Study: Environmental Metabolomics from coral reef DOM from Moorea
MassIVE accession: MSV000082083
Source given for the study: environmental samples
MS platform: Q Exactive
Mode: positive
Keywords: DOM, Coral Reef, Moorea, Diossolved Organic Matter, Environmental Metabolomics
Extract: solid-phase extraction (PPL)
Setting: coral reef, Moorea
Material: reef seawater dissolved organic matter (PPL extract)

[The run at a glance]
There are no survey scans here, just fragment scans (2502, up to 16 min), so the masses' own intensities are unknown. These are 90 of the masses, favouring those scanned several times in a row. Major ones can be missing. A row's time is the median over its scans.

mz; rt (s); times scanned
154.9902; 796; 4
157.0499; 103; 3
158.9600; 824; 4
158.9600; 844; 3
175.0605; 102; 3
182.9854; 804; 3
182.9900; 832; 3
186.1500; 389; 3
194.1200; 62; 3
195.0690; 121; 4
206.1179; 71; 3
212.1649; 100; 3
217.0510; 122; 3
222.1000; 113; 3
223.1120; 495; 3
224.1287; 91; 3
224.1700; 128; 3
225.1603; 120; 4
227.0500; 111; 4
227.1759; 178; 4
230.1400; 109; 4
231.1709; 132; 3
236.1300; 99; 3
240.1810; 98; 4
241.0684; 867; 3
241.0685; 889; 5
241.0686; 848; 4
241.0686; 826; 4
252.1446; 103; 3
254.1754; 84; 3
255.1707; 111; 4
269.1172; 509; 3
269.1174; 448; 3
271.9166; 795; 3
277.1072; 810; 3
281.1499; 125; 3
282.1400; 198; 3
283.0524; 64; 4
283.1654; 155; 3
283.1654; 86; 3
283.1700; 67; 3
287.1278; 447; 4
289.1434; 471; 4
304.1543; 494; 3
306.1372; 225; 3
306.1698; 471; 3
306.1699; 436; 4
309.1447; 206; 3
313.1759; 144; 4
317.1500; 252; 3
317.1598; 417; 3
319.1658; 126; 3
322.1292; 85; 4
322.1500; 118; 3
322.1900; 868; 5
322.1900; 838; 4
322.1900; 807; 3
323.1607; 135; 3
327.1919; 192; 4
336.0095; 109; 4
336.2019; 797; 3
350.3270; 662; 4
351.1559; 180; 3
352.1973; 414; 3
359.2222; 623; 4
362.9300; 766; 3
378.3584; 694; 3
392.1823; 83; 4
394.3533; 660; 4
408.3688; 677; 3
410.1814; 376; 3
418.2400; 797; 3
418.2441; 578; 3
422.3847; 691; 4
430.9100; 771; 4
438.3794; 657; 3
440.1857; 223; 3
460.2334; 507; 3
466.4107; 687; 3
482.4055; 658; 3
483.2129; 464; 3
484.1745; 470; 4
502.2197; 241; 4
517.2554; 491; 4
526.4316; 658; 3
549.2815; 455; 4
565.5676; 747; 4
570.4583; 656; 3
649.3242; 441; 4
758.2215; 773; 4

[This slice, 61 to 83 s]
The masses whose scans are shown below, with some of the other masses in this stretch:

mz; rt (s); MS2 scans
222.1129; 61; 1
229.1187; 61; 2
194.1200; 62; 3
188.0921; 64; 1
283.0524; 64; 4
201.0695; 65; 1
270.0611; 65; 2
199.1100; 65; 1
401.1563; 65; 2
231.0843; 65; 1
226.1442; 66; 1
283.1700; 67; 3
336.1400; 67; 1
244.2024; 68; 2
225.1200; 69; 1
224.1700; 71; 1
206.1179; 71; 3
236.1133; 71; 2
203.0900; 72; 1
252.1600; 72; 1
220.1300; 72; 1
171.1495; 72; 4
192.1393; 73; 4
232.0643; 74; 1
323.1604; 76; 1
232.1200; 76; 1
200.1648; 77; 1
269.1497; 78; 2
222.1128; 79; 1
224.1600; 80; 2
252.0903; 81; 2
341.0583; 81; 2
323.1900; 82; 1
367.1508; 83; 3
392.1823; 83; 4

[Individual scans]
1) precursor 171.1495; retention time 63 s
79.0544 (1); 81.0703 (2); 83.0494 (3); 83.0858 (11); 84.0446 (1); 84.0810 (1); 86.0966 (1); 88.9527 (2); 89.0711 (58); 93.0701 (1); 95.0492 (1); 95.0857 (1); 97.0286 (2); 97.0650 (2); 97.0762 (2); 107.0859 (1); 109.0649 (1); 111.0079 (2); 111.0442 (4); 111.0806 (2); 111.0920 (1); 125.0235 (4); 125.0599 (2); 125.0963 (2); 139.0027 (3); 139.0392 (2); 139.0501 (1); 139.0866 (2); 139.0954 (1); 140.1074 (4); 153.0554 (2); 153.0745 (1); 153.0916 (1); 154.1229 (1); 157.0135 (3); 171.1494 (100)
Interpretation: Ion C9H19N2O+, likely [M+H]+ of C9H18N2O; structure open.
Fragment ions: 171.1494 C9H19N2O+ precursor; 140.1074 C8H14NO+; 89.0711 C3H9N2O+; 83.0858 C6H11+; 83.0494 C5H7O+

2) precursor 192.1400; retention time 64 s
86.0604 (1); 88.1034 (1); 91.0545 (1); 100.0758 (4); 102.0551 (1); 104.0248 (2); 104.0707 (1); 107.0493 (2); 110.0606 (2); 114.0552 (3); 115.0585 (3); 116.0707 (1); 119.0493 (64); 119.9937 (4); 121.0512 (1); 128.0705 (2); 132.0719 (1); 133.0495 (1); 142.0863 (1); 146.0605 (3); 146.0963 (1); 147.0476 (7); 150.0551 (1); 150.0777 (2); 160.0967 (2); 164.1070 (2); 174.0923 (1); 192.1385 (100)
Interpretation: Composition C12H18NO+; not identified further.
Fragment ions: 192.1385 C12H18NO+ precursor; 119.0493 C8H7O+; 100.0758 C5H10NO+

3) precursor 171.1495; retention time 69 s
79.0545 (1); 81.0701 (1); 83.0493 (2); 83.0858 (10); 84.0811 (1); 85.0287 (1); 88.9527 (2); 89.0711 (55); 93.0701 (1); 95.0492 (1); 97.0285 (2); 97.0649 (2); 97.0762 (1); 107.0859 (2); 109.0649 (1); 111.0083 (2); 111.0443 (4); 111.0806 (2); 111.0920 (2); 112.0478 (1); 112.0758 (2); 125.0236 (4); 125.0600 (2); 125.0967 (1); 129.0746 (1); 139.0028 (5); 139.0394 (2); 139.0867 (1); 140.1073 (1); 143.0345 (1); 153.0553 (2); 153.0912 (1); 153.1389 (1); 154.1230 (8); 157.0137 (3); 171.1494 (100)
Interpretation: Ion C9H19N2O+, likely [M+H]+ of C9H18N2O; structure open.
Fragment ions: 171.1494 C9H19N2O+ precursor; 154.1230 C9H16NO+; 89.0711 C3H9N2O+; 83.0858 C6H11+; 83.0493 C5H7O+

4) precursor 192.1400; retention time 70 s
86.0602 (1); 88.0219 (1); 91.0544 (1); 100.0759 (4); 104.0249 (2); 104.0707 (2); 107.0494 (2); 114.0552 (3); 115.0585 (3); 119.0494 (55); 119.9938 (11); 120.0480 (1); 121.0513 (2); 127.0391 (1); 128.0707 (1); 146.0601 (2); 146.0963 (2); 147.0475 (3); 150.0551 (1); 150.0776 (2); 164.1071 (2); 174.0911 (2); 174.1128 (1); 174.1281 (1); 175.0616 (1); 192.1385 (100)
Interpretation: Composition C12H18NO+; not identified further.
Fragment ions: 192.1385 C12H18NO+ precursor; 146.0963 C10H12N+; 119.0494 C8H7O+; 100.0759 C5H10NO+

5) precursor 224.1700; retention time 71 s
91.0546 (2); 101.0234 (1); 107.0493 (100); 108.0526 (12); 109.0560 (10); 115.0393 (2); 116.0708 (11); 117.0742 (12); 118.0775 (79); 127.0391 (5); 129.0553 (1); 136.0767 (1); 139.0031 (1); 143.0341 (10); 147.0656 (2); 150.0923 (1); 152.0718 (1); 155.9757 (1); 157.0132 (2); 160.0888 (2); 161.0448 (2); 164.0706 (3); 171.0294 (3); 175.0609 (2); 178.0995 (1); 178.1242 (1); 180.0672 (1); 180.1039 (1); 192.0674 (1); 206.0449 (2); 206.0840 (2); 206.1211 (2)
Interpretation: Unknown.

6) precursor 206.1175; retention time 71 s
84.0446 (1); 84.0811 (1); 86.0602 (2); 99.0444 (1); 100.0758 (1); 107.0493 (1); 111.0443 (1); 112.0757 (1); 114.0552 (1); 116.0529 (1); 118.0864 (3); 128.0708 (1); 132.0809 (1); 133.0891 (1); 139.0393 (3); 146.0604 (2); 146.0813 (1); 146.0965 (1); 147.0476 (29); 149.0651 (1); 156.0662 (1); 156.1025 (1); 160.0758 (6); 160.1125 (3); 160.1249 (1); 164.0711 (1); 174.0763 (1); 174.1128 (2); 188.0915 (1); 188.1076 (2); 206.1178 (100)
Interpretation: Composition C12H16NO2+; not identified further.

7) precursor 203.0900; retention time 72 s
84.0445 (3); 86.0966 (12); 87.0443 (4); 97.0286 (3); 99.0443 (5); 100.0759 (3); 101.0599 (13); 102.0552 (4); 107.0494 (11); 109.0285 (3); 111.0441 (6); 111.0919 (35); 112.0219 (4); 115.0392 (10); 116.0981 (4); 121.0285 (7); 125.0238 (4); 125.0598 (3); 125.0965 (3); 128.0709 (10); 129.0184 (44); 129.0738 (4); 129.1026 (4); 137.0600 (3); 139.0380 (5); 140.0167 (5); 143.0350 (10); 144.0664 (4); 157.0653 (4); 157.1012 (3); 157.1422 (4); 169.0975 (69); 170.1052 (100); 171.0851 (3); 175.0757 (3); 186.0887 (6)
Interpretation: Small ions: 129.0184 C5H5O4+, 128.0709 C6H10NO2+, 115.0392 C5H7O3+, 111.0919 C6H11N2+, 111.0441 C6H7O2+, 101.0599 C5H9O2+, 99.0443 C5H7O2+.

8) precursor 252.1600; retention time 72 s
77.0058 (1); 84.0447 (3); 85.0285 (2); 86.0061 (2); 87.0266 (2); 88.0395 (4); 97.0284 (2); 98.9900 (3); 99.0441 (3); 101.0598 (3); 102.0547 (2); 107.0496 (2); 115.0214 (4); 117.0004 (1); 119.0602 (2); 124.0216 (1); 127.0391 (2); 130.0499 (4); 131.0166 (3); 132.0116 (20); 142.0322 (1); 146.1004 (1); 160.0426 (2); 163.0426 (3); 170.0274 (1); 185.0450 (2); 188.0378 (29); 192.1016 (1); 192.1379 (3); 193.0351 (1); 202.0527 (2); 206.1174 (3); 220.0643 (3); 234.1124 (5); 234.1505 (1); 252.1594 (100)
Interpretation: Best ion formula, uncertain: C14H22NO3+. A better scan would help confirm this.

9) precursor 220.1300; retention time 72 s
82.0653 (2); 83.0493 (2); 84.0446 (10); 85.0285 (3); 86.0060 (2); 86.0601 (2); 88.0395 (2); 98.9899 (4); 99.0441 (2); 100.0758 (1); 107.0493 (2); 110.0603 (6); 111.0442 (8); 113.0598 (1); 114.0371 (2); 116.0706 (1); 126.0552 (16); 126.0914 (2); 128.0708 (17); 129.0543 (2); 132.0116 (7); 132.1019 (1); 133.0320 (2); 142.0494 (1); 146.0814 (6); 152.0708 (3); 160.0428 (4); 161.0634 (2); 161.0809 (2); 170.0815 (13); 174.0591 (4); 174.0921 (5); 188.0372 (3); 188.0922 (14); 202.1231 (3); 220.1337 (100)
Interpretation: Candidate ion formulas, none certain: C8H18N3O4+, score 0.59. The first would be C8H17N3O4 as [M+H]+. If C8H18N3O4+: peaks explained: 161.0809 C7H13O4+, 146.0814 C6H12NO3+, 142.0494 C6H8NO3+, 132.1019 C6H14NO2+, 129.0543 C6H9O3+, 128.0708 C6H10NO2+, 126.0914 C7H12NO+, 126.0552 C6H8NO2+, 116.0706 C5H10NO2+, 113.0598 C6H9O2+, 111.0442 C6H7O2+, 110.0603 C6H8NO+, 107.0493 C7H7O+, 100.0758 C5H10NO+, 99.0441 C5H7O2+, 88.0395 C3H6NO2+, 86.0601 C4H8NO+, 85.0285 C4H5O2+, 84.0446 C4H6NO+, 83.0493 C5H7O+, 82.0653 C5H8N+.

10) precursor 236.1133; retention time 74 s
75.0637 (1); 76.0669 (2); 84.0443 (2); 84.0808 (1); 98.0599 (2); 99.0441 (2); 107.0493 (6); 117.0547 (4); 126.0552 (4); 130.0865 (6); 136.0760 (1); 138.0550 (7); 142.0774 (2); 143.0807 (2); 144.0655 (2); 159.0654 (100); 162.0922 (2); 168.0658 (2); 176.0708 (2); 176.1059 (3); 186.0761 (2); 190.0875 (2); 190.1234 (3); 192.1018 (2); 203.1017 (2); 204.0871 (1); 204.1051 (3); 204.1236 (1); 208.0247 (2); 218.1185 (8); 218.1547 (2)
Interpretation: [M+NH4]+ of C9H14O6, probably triacetin, CC(=O)OCC(COC(C)=O)OC(C)=O.
Ranked candidates for C9H14O6 [M+NH4]+: triacetin, CC(=O)OCC(COC(C)=O)OC(C)=O (0.78); 1,1-diacetyloxypropan-2-yl acetate, CC(=O)OC(C)C(OC(C)=O)OC(C)=O (0.04); not listed (0.18)
Fragment ions: 159.0654 C7H11O4+; 117.0547 C5H9O3+; 107.0493 C7H7O+

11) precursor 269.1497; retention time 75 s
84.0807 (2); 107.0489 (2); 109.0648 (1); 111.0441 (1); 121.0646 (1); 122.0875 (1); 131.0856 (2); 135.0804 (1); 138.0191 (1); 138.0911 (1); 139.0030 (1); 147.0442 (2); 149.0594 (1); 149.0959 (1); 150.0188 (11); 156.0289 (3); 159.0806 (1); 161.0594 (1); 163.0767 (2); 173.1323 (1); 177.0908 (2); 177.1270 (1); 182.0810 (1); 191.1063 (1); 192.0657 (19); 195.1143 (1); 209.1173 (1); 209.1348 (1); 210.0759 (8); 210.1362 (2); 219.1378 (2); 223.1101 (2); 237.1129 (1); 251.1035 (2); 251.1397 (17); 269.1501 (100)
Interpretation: Formula only (level 4): C13H20N2O4, [M+H]+.
Fragment ions: 269.1501 C13H21N2O4+ precursor; 251.1397 C13H19N2O3+; 210.0759 C10H12NO4+; 209.1173 C12H17O3+; 192.0657 C10H10NO3+; 191.1063 C12H15O2+; 177.0908 C11H13O2+; 156.0289 C6H6NO4+; 149.0594 C9H9O2+; 147.0442 C9H7O2+; 138.0191 C6H4NO3+; 131.0856 C10H11+; 121.0646 C8H9O+; 111.0441 C6H7O2+; 107.0489 C7H7O+; 84.0807 C5H10N+

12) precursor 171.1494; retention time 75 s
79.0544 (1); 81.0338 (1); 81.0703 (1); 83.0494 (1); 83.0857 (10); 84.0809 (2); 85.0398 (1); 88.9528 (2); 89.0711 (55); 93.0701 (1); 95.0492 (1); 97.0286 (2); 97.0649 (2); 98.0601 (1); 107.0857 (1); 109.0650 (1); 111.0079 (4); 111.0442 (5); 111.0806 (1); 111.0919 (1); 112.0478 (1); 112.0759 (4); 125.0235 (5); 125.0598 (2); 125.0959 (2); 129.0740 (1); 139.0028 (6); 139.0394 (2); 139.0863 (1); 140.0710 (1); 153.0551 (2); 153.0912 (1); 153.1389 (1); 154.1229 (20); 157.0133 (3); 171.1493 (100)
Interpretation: Ion C9H19N2O+, likely [M+H]+ of C9H18N2O; structure open.
Ranked candidates for C9H18N2O [M+H]+: 2-amino-N-cyclohexylpropanamide, CC(N)C(=O)NC1CCCCC1 (0.04); 3-amino-N-cyclohexylpropanamide, NCCC(=O)NC1CCCCC1 (0.04); 3-(cyclohexylamino)propanamide, NC(=O)CCNC1CCCCC1 (0.04); not listed (0.88)
Fragment ions: 171.1493 C9H19N2O+ precursor; 154.1229 C9H16NO+; 112.0759 C6H10NO+; 89.0711 C3H9N2O+; 83.0857 C6H11+

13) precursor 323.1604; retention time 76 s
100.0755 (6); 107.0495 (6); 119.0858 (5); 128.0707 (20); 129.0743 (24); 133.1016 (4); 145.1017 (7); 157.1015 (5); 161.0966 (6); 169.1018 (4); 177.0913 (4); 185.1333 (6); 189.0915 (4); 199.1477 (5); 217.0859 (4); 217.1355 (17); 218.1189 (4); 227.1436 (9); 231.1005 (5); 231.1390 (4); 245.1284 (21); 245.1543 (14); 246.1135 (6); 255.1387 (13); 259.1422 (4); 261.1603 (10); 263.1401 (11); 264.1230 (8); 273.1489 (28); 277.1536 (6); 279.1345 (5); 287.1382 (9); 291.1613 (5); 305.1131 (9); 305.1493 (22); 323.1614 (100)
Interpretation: Probably not a sample metabolite as such: calcium adduct ion, CaC16H29NOS+.

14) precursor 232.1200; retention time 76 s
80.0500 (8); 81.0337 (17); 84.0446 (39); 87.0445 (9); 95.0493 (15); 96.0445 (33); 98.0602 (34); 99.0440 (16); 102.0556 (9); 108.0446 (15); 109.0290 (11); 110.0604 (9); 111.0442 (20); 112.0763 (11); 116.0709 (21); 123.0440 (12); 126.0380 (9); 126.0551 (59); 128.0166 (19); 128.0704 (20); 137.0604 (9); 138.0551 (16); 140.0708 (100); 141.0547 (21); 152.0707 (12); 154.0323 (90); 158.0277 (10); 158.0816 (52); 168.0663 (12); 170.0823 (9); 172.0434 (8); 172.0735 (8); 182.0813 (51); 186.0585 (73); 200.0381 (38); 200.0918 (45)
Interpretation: Small ions: 158.0816 C7H12NO3+, 141.0547 C7H9O3+, 140.0708 C7H10NO2+, 126.0551 C6H8NO2+, 116.0709 C5H10NO2+, 112.0763 C6H10NO+, 111.0442 C6H7O2+, 110.0604 C6H8NO+, 102.0556 C4H8NO2+, 98.0602 C5H8NO+, 96.0445 C5H6NO+, 95.0493 C6H7O+, 87.0445 C4H7O2+, 84.0446 C4H6NO+, 81.0337 C5H5O+, 80.0500 C5H6N+.

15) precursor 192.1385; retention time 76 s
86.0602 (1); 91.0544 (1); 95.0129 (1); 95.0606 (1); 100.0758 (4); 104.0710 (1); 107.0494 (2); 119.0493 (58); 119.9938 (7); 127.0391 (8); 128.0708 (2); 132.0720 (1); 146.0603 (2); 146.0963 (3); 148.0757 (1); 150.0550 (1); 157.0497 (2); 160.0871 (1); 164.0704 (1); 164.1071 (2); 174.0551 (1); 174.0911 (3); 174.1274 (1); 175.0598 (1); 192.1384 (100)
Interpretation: Composition C12H18NO+; not identified further.
Fragment ions: 192.1384 C12H18NO+ precursor; 146.0963 C10H12N+; 119.0493 C8H7O+; 107.0494 C7H7O+; 100.0758 C5H10NO+

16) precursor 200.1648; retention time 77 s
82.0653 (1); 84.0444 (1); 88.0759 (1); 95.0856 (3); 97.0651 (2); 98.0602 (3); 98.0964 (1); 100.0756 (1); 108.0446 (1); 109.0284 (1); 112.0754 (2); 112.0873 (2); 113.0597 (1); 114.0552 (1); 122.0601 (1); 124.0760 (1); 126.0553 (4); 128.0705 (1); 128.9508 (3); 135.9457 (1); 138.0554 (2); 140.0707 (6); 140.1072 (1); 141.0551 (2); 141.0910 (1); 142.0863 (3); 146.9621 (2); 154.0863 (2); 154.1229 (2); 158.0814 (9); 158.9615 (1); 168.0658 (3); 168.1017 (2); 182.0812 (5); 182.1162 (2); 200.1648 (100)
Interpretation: Best ion formula, uncertain: C11H22NO2+. This spectrum alone may not be enough to confirm it.

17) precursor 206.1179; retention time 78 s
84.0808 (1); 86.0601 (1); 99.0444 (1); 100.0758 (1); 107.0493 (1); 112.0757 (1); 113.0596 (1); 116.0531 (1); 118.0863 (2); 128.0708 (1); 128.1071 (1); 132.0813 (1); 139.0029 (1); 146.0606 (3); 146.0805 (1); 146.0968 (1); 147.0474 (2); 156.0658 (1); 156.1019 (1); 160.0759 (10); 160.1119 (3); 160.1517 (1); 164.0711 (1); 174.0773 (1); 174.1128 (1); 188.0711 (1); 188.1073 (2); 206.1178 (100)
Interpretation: Composition C12H16NO2+; not identified further.
Fragment ions: 206.1178 C12H16NO2+ precursor; 188.1073 C12H14NO+; 164.0711 C9H10NO2+; 160.1119 C11H14N+; 160.0759 C10H10NO+; 156.1019 C8H14NO2+; 146.0968 C10H12N+; 146.0606 C9H8NO+; 132.0813 C9H10N+; 128.0708 C6H10NO2+; 118.0863 C5H12NO2+; 113.0596 C6H9O2+; 112.0757 C6H10NO+; 107.0493 C7H7O+; 100.0758 C5H10NO+; 99.0444 C5H7O2+; 86.0601 C4H8NO+; 84.0808 C5H10N+

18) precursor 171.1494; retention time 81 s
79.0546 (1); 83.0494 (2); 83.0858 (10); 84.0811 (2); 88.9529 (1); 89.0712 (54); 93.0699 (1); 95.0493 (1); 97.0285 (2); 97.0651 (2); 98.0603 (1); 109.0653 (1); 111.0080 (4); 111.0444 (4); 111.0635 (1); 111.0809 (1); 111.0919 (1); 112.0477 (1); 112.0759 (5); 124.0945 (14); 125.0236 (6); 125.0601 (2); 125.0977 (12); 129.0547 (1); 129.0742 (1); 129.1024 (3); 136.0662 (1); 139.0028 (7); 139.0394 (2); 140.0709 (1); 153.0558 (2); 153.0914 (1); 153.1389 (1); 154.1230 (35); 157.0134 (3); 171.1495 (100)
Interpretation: Ion C9H19N2O+, likely [M+H]+ of C9H18N2O; structure open.
Fragment ions: 171.1495 C9H19N2O+ precursor; 154.1230 C9H16NO+; 129.1024 C6H13N2O+; 112.0759 C6H10NO+; 89.0712 C3H9N2O+; 84.0811 C5H10N+; 83.0858 C6H11+

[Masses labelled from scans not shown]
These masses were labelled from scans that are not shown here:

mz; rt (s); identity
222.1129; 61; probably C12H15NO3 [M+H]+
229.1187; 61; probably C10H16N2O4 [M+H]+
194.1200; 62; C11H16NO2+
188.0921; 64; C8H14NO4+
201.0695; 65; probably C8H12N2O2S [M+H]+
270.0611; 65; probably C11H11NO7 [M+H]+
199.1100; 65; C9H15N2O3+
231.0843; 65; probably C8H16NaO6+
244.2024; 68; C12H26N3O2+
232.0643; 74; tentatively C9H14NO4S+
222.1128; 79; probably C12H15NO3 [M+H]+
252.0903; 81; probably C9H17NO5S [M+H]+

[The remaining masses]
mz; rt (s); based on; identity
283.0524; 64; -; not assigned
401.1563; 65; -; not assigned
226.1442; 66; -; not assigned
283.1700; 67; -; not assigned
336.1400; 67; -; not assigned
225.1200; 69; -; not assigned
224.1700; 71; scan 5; not assigned
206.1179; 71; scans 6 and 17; probably C12H16NO2+
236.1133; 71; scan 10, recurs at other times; likely triacetin, C9H14O6 [M+NH4]+ (perhaps background, or a peak's tail)
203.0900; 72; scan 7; not assigned
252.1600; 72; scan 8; tentatively C14H22NO3+
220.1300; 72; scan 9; not assigned
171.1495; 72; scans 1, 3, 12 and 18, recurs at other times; probably C9H18N2O [M+H]+ (perhaps background, or a peak's tail)
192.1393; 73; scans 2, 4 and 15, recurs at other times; C12H18NO+ (perhaps background, or a peak's tail)
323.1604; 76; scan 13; probably a calcium adduct ion
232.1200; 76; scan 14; not assigned
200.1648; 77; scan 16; tentatively C11H22NO2+
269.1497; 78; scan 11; probably C13H20N2O4 [M+H]+
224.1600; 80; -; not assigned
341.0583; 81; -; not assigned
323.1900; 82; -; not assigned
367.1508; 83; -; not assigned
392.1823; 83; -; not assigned